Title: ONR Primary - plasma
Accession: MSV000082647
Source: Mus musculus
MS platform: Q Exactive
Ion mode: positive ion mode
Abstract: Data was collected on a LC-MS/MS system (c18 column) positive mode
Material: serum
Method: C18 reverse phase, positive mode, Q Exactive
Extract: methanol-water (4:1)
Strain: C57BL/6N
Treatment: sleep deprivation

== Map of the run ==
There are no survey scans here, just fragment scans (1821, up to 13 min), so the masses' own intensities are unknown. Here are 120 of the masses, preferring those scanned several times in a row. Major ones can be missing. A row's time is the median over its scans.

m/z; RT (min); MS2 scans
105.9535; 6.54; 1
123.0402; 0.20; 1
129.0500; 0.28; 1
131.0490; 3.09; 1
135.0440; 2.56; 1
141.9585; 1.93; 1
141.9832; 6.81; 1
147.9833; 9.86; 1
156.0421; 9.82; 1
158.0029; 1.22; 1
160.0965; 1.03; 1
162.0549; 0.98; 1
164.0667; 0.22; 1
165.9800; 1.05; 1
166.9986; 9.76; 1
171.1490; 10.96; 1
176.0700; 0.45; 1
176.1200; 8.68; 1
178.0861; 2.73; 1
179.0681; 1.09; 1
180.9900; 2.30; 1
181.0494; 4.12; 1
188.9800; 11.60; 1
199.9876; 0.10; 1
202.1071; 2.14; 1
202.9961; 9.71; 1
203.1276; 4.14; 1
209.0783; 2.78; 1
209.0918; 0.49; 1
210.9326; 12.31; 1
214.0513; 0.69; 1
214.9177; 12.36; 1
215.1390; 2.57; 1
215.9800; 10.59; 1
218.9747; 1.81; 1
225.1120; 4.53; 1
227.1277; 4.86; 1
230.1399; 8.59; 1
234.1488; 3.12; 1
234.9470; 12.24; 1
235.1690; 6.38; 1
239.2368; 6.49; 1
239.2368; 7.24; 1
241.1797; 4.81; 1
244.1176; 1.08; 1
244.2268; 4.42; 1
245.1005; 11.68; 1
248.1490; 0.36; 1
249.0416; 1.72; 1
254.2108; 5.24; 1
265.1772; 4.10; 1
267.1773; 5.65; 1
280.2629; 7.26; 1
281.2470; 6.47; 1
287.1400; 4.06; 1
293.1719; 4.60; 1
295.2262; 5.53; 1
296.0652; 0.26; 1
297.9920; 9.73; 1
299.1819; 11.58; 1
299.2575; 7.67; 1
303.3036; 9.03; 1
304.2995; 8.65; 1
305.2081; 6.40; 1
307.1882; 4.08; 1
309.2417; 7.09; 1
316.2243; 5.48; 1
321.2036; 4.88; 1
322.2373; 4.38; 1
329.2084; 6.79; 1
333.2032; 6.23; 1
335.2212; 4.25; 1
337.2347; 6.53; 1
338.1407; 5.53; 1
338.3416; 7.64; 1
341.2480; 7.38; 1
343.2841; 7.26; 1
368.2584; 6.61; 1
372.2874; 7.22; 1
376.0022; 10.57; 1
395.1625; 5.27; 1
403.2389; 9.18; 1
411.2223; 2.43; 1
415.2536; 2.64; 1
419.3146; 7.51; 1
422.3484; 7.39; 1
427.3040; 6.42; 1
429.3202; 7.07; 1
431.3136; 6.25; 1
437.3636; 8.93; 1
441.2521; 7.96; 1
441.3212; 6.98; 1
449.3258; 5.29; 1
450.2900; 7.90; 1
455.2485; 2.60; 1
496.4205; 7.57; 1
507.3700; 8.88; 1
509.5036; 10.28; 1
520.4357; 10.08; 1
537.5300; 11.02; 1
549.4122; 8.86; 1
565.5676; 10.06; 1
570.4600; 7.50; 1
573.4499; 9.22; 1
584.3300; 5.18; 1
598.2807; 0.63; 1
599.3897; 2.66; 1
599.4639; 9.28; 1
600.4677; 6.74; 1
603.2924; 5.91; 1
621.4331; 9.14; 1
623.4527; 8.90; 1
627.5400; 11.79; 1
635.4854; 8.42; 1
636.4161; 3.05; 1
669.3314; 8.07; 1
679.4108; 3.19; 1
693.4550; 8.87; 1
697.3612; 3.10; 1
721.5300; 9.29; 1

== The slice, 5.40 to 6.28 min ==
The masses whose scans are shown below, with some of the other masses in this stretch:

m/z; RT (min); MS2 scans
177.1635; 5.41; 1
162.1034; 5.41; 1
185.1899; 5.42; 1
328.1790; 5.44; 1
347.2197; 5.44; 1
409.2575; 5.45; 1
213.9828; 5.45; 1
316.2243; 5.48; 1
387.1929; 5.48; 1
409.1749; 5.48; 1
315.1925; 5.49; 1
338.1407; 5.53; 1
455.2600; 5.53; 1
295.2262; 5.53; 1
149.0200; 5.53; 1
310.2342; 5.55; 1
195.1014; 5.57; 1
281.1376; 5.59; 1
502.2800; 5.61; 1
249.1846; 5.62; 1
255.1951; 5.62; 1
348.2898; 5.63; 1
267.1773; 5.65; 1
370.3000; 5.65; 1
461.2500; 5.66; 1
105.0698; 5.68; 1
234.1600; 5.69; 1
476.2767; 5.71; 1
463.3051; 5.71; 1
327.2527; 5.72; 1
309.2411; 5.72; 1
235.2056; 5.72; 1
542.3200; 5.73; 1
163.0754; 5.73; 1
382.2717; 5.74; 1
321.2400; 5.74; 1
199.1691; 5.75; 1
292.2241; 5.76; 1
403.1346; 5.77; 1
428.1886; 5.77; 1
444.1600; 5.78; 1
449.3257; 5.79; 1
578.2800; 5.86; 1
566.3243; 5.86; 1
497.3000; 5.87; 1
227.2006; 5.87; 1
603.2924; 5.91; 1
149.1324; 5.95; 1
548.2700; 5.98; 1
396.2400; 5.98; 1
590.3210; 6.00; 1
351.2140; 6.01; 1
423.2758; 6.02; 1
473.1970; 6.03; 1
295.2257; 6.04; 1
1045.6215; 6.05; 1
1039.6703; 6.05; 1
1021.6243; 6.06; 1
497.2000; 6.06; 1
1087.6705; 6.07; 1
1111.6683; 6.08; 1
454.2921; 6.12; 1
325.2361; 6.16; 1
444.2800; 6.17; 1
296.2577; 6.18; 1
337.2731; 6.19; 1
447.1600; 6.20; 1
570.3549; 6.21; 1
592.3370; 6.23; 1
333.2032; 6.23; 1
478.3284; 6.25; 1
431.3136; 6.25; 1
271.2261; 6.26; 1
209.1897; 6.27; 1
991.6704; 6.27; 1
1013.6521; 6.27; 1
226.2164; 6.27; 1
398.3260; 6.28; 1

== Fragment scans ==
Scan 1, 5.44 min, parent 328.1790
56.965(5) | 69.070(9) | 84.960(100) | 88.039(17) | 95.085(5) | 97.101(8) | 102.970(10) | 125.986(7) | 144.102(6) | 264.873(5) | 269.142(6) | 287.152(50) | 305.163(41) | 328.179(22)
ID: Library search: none. No formula scored well. Fragments with one fitting formula: 144.102 C7H14NO2+, 97.101 C7H13+, 88.039 C3H6NO2+, 69.070 C5H9+.

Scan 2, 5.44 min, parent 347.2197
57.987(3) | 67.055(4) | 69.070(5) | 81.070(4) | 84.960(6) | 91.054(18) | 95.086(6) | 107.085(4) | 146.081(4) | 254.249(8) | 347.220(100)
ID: Ion C19H32NaO4+, likely [M+Na]+ of C19H32O4; structure open. Another ion of the same compound would help confirm this. Confidence 0.76.
Peak assignments:
- 347.220 = C19H32NaO4+ (precursor)
- 107.085 = C8H11+
- 95.086 = C7H11+
- 91.054 = C7H7+
- 81.070 = C6H9+
- 69.070 = C5H9+
- 67.055 = C5H7+

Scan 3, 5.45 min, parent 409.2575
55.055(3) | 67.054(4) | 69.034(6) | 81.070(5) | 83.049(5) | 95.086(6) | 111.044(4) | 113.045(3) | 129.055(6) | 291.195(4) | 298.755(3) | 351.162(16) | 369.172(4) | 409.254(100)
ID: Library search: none. No formula scored well. Fragments with one fitting formula: 129.055 C6H9O3+, 111.044 C6H7O2+, 95.086 C7H11+, 83.049 C5H7O+, 81.070 C6H9+, 69.034 C4H5O+, 67.054 C5H7+, 55.055 C4H7+.

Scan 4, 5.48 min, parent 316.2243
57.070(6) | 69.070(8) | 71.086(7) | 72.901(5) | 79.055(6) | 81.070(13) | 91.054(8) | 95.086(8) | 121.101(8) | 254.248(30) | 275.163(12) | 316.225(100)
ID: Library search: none. No formula scored well. Fragments with one fitting formula: 121.101 C9H13+, 95.086 C7H11+, 91.054 C7H7+, 81.070 C6H9+, 79.055 C6H7+, 71.086 C5H11+, 69.070 C5H9+, 57.070 C4H9+.

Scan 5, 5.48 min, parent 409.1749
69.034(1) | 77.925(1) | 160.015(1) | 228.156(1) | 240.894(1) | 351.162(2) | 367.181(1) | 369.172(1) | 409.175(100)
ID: Tentative composition C21H26N2NaO5+. Another ion of the same compound would help confirm this.

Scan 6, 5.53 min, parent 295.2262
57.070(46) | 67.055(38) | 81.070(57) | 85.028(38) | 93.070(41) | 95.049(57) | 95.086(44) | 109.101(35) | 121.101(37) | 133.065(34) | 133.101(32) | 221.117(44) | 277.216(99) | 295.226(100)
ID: Probably FA 18:3;O, C18H30O3, as [M+H]+. Confidence 0.89.
Peak assignments:
- 295.226 = C18H31O3+ (precursor)
- 277.216 = C18H29O2+ loss of H2O
- 133.101 = C10H13+ loss of C8H18O3
- 133.065 = C9H9O+
- 121.101 = C9H13+ loss of C9H18O3
- 109.101 = C8H13+ loss of C10H18O3
- 95.086 = C7H11+
- 95.049 = C6H7O+
- 93.070 = C7H9+
- 85.028 = C4H5O2+
- 81.070 = C6H9+
- 67.055 = C5H7+
- 57.070 = C4H9+

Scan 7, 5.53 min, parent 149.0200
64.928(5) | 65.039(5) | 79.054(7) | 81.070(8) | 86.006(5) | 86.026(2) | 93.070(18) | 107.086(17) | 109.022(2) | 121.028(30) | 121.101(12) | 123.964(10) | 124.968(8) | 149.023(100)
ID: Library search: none. No formula scored well. Fragments with one fitting formula: 65.039 C5H5+.

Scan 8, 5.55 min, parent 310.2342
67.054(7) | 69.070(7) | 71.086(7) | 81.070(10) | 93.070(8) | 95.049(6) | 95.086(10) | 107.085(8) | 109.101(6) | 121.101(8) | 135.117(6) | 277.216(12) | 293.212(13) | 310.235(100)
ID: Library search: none. No formula scored well. Fragments with one fitting formula: 109.101 C8H13+, 107.085 C8H11+, 95.086 C7H11+, 95.049 C6H7O+, 93.070 C7H9+, 81.070 C6H9+, 71.086 C5H11+, 69.070 C5H9+, 67.054 C5H7+.

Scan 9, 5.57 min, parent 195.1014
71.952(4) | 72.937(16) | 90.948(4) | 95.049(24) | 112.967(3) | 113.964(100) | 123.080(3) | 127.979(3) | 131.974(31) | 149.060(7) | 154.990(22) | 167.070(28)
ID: Ion C11H15O3+, likely [M+H]+ of C11H14O3; structure open. Some main peaks are unassigned, so the spectrum may be mixed.

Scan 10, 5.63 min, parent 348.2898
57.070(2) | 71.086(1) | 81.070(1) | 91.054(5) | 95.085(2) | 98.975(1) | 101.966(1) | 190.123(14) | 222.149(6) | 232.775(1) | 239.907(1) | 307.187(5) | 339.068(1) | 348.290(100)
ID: Tentative composition C22H38NO2+. Confidence 0.66.
Peak assignments:
- 348.290 = C22H38NO2+ (precursor)
- 222.149 = C13H20NO2+ loss of C9H18
- 190.123 = C12H16NO+ loss of C10H22O
- 95.085 = C7H11+
- 91.054 = C7H7+
- 81.070 = C6H9+
- 71.086 = C5H11+
- 57.070 = C4H9+

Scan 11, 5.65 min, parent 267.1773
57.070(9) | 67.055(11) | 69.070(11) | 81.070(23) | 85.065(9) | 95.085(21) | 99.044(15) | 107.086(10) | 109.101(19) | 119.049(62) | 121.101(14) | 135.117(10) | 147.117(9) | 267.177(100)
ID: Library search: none. Ranked ion formulas (unconfirmed): C16H27OS+, score 0.17. Fragments with one fitting formula: 147.117 C11H15+, 135.117 C10H15+, 121.101 C9H13+, 109.101 C8H13+, 107.086 C8H11+, 95.085 C7H11+, 85.065 C5H9O+, 81.070 C6H9+, 69.070 C5H9+, 67.055 C5H7+, 57.070 C4H9+.

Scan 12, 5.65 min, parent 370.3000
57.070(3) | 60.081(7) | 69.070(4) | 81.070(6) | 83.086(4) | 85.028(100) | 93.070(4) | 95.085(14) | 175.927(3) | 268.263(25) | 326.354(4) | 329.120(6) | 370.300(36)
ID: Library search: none. No formula scored well. Fragments with one fitting formula: 95.085 C7H11+, 85.028 C4H5O2+, 81.070 C6H9+, 60.081 C3H10N+.

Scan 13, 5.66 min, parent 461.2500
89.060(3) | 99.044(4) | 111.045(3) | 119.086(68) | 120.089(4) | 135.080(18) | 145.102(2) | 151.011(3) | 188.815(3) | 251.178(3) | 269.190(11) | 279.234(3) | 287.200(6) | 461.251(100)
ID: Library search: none. No formula scored well. Fragments with one fitting formula: 135.080 C9H11O+, 119.086 C9H11+, 99.044 C5H7O2+.

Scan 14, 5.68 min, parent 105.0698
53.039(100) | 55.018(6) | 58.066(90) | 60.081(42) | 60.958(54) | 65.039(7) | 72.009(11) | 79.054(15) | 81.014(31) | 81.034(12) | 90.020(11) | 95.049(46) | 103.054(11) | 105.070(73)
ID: Tentative composition C8H9+.

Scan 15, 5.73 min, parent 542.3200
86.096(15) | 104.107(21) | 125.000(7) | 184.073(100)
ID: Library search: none. Ranked ion formulas (unconfirmed): C26H50NNaO7P+, score 0.61. The first would be C26H50NO7P as [M+Na]+. Under C26H50NNaO7P+: assigned ions: 104.107 C5H14NO+, 86.096 C5H12N+.

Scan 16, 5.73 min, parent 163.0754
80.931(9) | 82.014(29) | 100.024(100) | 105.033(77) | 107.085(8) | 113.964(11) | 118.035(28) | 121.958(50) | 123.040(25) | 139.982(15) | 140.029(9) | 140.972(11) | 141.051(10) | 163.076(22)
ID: Ion formula C10H11O2+; adduct and structure open. Some main peaks are unassigned, so the spectrum may be mixed.

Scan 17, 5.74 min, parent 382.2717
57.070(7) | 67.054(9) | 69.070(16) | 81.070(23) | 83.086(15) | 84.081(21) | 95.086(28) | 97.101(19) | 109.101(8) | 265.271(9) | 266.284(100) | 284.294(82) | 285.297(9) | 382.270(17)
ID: Lipid SPBP 18:0;O2 (C18H40NO5P, [M+H]+); chains and positions are not fixed. Confidence 0.91.
Peak assignments:
- 382.270 = C18H41NO5P+ (precursor)
- 284.294 = C18H38NO+ loss of H3PO4
- 109.101 = C8H13+
- 97.101 = C7H13+
- 95.086 = C7H11+
- 84.081 = C5H10N+
- 83.086 = C6H11+
- 81.070 = C6H9+
- 69.070 = C5H9+
- 67.054 = C5H7+
- 57.070 = C4H9+

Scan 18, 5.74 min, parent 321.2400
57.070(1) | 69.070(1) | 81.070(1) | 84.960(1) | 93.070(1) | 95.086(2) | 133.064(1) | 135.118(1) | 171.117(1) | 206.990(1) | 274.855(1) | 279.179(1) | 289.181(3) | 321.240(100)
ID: Tentative composition C18H34NaO3+. A better scan would help confirm this.

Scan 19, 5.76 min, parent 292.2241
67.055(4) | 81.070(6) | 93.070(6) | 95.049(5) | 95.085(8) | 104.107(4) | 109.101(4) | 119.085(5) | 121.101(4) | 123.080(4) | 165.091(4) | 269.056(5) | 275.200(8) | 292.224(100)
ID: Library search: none. No formula scored well. Fragments with one fitting formula: 109.101 C8H13+, 104.107 C5H14NO+, 95.085 C7H11+, 81.070 C6H9+, 67.055 C5H7+.

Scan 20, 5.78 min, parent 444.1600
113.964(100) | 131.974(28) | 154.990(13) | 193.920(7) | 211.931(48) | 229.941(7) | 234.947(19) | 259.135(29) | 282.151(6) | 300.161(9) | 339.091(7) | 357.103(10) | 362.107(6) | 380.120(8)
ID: Likely iron adduct ion: FeC18H34N3O4S+. Confidence 0.55.

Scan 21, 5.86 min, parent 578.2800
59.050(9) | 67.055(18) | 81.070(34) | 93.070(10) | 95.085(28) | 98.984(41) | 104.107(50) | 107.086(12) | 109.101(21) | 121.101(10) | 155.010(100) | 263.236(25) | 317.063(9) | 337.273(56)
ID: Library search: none. No formula scored well. Fragments with one fitting formula: 121.101 C9H13+, 109.101 C8H13+, 107.086 C8H11+, 104.107 C5H14NO+, 95.085 C7H11+, 93.070 C7H9+, 81.070 C6H9+, 67.055 C5H7+, 59.050 C3H7O+.

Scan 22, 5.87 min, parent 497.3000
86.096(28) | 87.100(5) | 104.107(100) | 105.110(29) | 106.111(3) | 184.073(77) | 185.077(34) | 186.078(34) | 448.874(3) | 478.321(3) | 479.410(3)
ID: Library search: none. No formula scored well. Fragments with one fitting formula: 104.107 C5H14NO+, 86.096 C5H12N+.

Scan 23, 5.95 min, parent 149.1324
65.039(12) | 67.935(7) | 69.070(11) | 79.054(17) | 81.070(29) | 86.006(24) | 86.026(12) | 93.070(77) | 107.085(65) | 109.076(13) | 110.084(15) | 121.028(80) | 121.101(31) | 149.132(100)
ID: Ion formula C11H17+; adduct and structure open. Confidence 1.00.
Peak assignments:
- 149.132 = C11H17+ (precursor)
- 121.101 = C9H13+ loss of C2H4
- 107.085 = C8H11+ loss of C3H6
- 93.070 = C7H9+ loss of C4H8
- 81.070 = C6H9+ loss of C5H8
- 79.054 = C6H7+ loss of C5H10
- 69.070 = C5H9+ loss of C6H8
- 65.039 = C5H5+ loss of C6H12

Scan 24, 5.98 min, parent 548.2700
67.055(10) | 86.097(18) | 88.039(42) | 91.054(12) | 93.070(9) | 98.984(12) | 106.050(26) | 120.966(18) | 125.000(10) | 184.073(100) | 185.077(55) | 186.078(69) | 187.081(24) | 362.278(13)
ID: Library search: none. No formula scored well. Fragments with one fitting formula: 106.050 C3H8NO3+, 93.070 C7H9+, 91.054 C7H7+, 88.039 C3H6NO2+, 86.097 C5H12N+, 67.055 C5H7+.

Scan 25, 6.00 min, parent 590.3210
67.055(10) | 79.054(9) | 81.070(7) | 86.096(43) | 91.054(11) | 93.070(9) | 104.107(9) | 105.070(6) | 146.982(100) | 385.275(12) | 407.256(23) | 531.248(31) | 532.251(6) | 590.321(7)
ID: Tentatively the lipid LPC 22:6 (C30H50NO7P, [M+Na]+). Confidence 0.60.
Peak assignments:
- 590.321 = C30H50NNaO7P+ (precursor)
- 531.248 = C27H41NaO7P+ loss of C3H9N
- 385.275 = C25H37O3+
- 146.982 = C2H5NaO4P+
- 105.070 = C8H9+
- 104.107 = C5H14NO+
- 93.070 = C7H9+
- 91.054 = C7H7+
- 86.096 = C5H12N+
- 81.070 = C6H9+
- 79.054 = C6H7+
- 67.055 = C5H7+

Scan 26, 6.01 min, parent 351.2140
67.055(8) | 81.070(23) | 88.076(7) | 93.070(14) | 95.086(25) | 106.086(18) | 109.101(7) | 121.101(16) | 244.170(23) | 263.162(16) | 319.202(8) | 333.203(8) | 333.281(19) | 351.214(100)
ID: Tentative composition C18H32NaO5+. A better scan would help confirm this. Confidence 0.77.
Peak assignments:
- 351.214 = C18H32NaO5+ (precursor)
- 333.203 = C18H30NaO4+ loss of H2O
- 263.162 = C14H24NaO3+ loss of C4H8O2
- 121.101 = C9H13+
- 109.101 = C8H13+
- 95.086 = C7H11+
- 93.070 = C7H9+
- 81.070 = C6H9+
- 67.055 = C5H7+

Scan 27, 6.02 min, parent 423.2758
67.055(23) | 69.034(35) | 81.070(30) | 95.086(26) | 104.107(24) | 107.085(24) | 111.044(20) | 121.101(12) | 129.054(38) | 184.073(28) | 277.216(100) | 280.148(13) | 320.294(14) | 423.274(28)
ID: Tentative composition C24H39O6+. Confidence 0.88.
Peak assignments:
- 423.274 = C24H39O6+ (precursor)
- 277.216 = C18H29O2+ loss of C6H10O4
- 129.054 = C6H9O3+
- 121.101 = C9H13+
- 111.044 = C6H7O2+
- 107.085 = C8H11+
- 95.086 = C7H11+
- 81.070 = C6H9+
- 69.034 = C4H5O+
- 67.055 = C5H7+

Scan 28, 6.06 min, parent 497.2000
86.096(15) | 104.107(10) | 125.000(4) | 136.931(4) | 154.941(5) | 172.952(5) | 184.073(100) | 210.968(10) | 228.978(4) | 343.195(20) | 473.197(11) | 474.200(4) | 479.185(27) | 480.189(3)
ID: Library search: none. No formula scored well. Fragments with one fitting formula: 104.107 C5H14NO+, 86.096 C5H12N+.

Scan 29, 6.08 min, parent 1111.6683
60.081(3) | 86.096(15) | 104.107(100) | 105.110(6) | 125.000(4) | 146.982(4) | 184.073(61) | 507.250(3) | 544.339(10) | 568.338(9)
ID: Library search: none. No formula scored well. Fragments with one fitting formula: 104.107 C5H14NO+, 86.096 C5H12N+.

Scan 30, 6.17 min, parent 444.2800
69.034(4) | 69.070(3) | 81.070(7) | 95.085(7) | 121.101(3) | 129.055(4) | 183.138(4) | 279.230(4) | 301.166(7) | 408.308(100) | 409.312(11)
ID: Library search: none. No formula scored well. Fragments with one fitting formula: 95.085 C7H11+, 81.070 C6H9+.

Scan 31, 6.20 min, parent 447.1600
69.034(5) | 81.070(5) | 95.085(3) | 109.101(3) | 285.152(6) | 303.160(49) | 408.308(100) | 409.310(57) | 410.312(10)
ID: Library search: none. No formula scored well. Fragments with one fitting formula: 81.070 C6H9+, 69.034 C4H5O+.

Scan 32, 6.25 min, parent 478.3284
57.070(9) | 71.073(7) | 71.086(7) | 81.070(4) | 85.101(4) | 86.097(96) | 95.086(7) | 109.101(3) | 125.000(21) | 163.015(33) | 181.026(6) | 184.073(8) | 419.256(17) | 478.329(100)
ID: Probably LPC 16:0, C24H50NO7P, as [M+H-H2O]+. Confidence 0.82.
Peak assignments:
- 478.329 = C24H49NO6P+ (precursor)
- 419.256 = C21H40O6P+ loss of C3H9N
- 184.073 = C5H15NO4P+
- 181.026 = C5H10O5P+
- 163.015 = C5H8O4P+
- 125.000 = C2H6O4P+
- 95.086 = C7H11+
- 86.097 = C5H12N+
- 81.070 = C6H9+
- 71.086 = C5H11+
- 57.070 = C4H9+

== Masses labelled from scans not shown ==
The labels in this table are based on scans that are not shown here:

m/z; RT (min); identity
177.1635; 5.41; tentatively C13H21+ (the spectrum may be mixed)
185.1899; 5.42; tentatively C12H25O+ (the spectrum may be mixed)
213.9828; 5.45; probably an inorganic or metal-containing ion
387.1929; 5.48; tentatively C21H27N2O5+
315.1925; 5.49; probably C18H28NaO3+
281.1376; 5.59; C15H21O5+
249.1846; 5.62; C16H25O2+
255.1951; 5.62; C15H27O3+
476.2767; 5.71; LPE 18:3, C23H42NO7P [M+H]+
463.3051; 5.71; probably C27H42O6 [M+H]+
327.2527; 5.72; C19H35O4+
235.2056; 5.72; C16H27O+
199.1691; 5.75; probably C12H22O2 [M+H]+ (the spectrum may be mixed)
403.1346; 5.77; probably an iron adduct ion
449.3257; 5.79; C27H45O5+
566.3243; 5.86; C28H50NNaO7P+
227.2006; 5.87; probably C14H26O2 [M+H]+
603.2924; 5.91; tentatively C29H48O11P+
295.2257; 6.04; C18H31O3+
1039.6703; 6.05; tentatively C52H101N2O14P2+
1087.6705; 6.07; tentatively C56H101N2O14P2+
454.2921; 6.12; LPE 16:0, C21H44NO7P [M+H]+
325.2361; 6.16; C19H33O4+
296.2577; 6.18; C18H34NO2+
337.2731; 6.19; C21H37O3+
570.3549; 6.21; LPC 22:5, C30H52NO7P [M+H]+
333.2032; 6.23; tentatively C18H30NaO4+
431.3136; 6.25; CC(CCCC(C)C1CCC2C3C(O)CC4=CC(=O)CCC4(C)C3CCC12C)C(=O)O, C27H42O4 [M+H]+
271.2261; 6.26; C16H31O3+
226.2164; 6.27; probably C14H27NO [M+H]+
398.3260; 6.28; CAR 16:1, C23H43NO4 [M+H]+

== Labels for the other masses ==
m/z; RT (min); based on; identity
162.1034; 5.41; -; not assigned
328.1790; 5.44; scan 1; not assigned
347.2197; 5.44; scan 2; probably C19H32O4 [M+Na]+
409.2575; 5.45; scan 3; not assigned
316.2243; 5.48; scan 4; not assigned
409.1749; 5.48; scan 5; tentatively C21H26N2NaO5+
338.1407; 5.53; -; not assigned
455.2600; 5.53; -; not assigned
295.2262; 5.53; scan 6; likely FA 18:3;O, C18H30O3 [M+H]+
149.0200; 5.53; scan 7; not assigned
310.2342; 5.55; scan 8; not assigned
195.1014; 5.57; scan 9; probably C11H14O3 [M+H]+ (the spectrum may be mixed)
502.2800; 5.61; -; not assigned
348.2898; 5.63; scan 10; tentatively C22H38NO2+
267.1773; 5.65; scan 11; not assigned
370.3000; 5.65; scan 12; not assigned
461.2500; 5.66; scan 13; not assigned
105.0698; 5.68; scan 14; tentatively C8H9+
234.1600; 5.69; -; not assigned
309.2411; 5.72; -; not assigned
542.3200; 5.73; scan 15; not assigned
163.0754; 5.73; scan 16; probably C10H11O2+ (the spectrum may be mixed)
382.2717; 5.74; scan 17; SPBP 18:0;O2, C18H40NO5P [M+H]+
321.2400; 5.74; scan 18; tentatively C18H34NaO3+
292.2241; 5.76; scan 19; not assigned
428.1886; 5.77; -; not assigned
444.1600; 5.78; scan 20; probably an iron adduct ion
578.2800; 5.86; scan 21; not assigned
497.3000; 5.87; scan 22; not assigned
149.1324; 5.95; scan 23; C11H17+
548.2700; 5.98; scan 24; not assigned
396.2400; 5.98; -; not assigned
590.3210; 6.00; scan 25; tentatively LPC 22:6, C30H50NO7P [M+Na]+
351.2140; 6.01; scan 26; tentatively C18H32NaO5+
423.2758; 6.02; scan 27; tentatively C24H39O6+
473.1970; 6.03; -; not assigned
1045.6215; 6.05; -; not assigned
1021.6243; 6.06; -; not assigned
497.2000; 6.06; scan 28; not assigned
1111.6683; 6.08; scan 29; not assigned
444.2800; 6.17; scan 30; not assigned
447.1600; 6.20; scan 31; not assigned
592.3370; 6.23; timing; probably [M+Na]+ of the molecule that gives 570.3549 (LPC 22:5)
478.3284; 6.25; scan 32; likely LPC 16:0, C24H50NO7P [M+H-H2O]+
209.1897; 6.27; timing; probably [M+H-NH3]+ of the molecule that gives 226.2164 (C14H27NO)
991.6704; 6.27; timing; probably [2M+H]+ of the molecule that gives 478.3284 (likely LPC 16:0)
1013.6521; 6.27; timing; probably [2M+Na]+ of the molecule that gives 478.3284 (likely LPC 16:0)

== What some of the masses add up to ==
- At 6.21 min, 2 masses probably come from one molecule, LPC 22:5 (C30H52NO7P): 570.3549 [M+H]+ and 592.3370 [M+Na]+.
- At 6.25 min, 3 masses probably come from one molecule, likely LPC 16:0 (C24H50NO7P): 478.3284 [M+H-H2O]+, 991.6704 [2M+H]+ and 1013.6521 [2M+Na]+.
- At 6.27 min, 2 masses probably come from one molecule, C14H27NO: 226.2164 [M+H]+ and 209.1897 [M+H-NH3]+.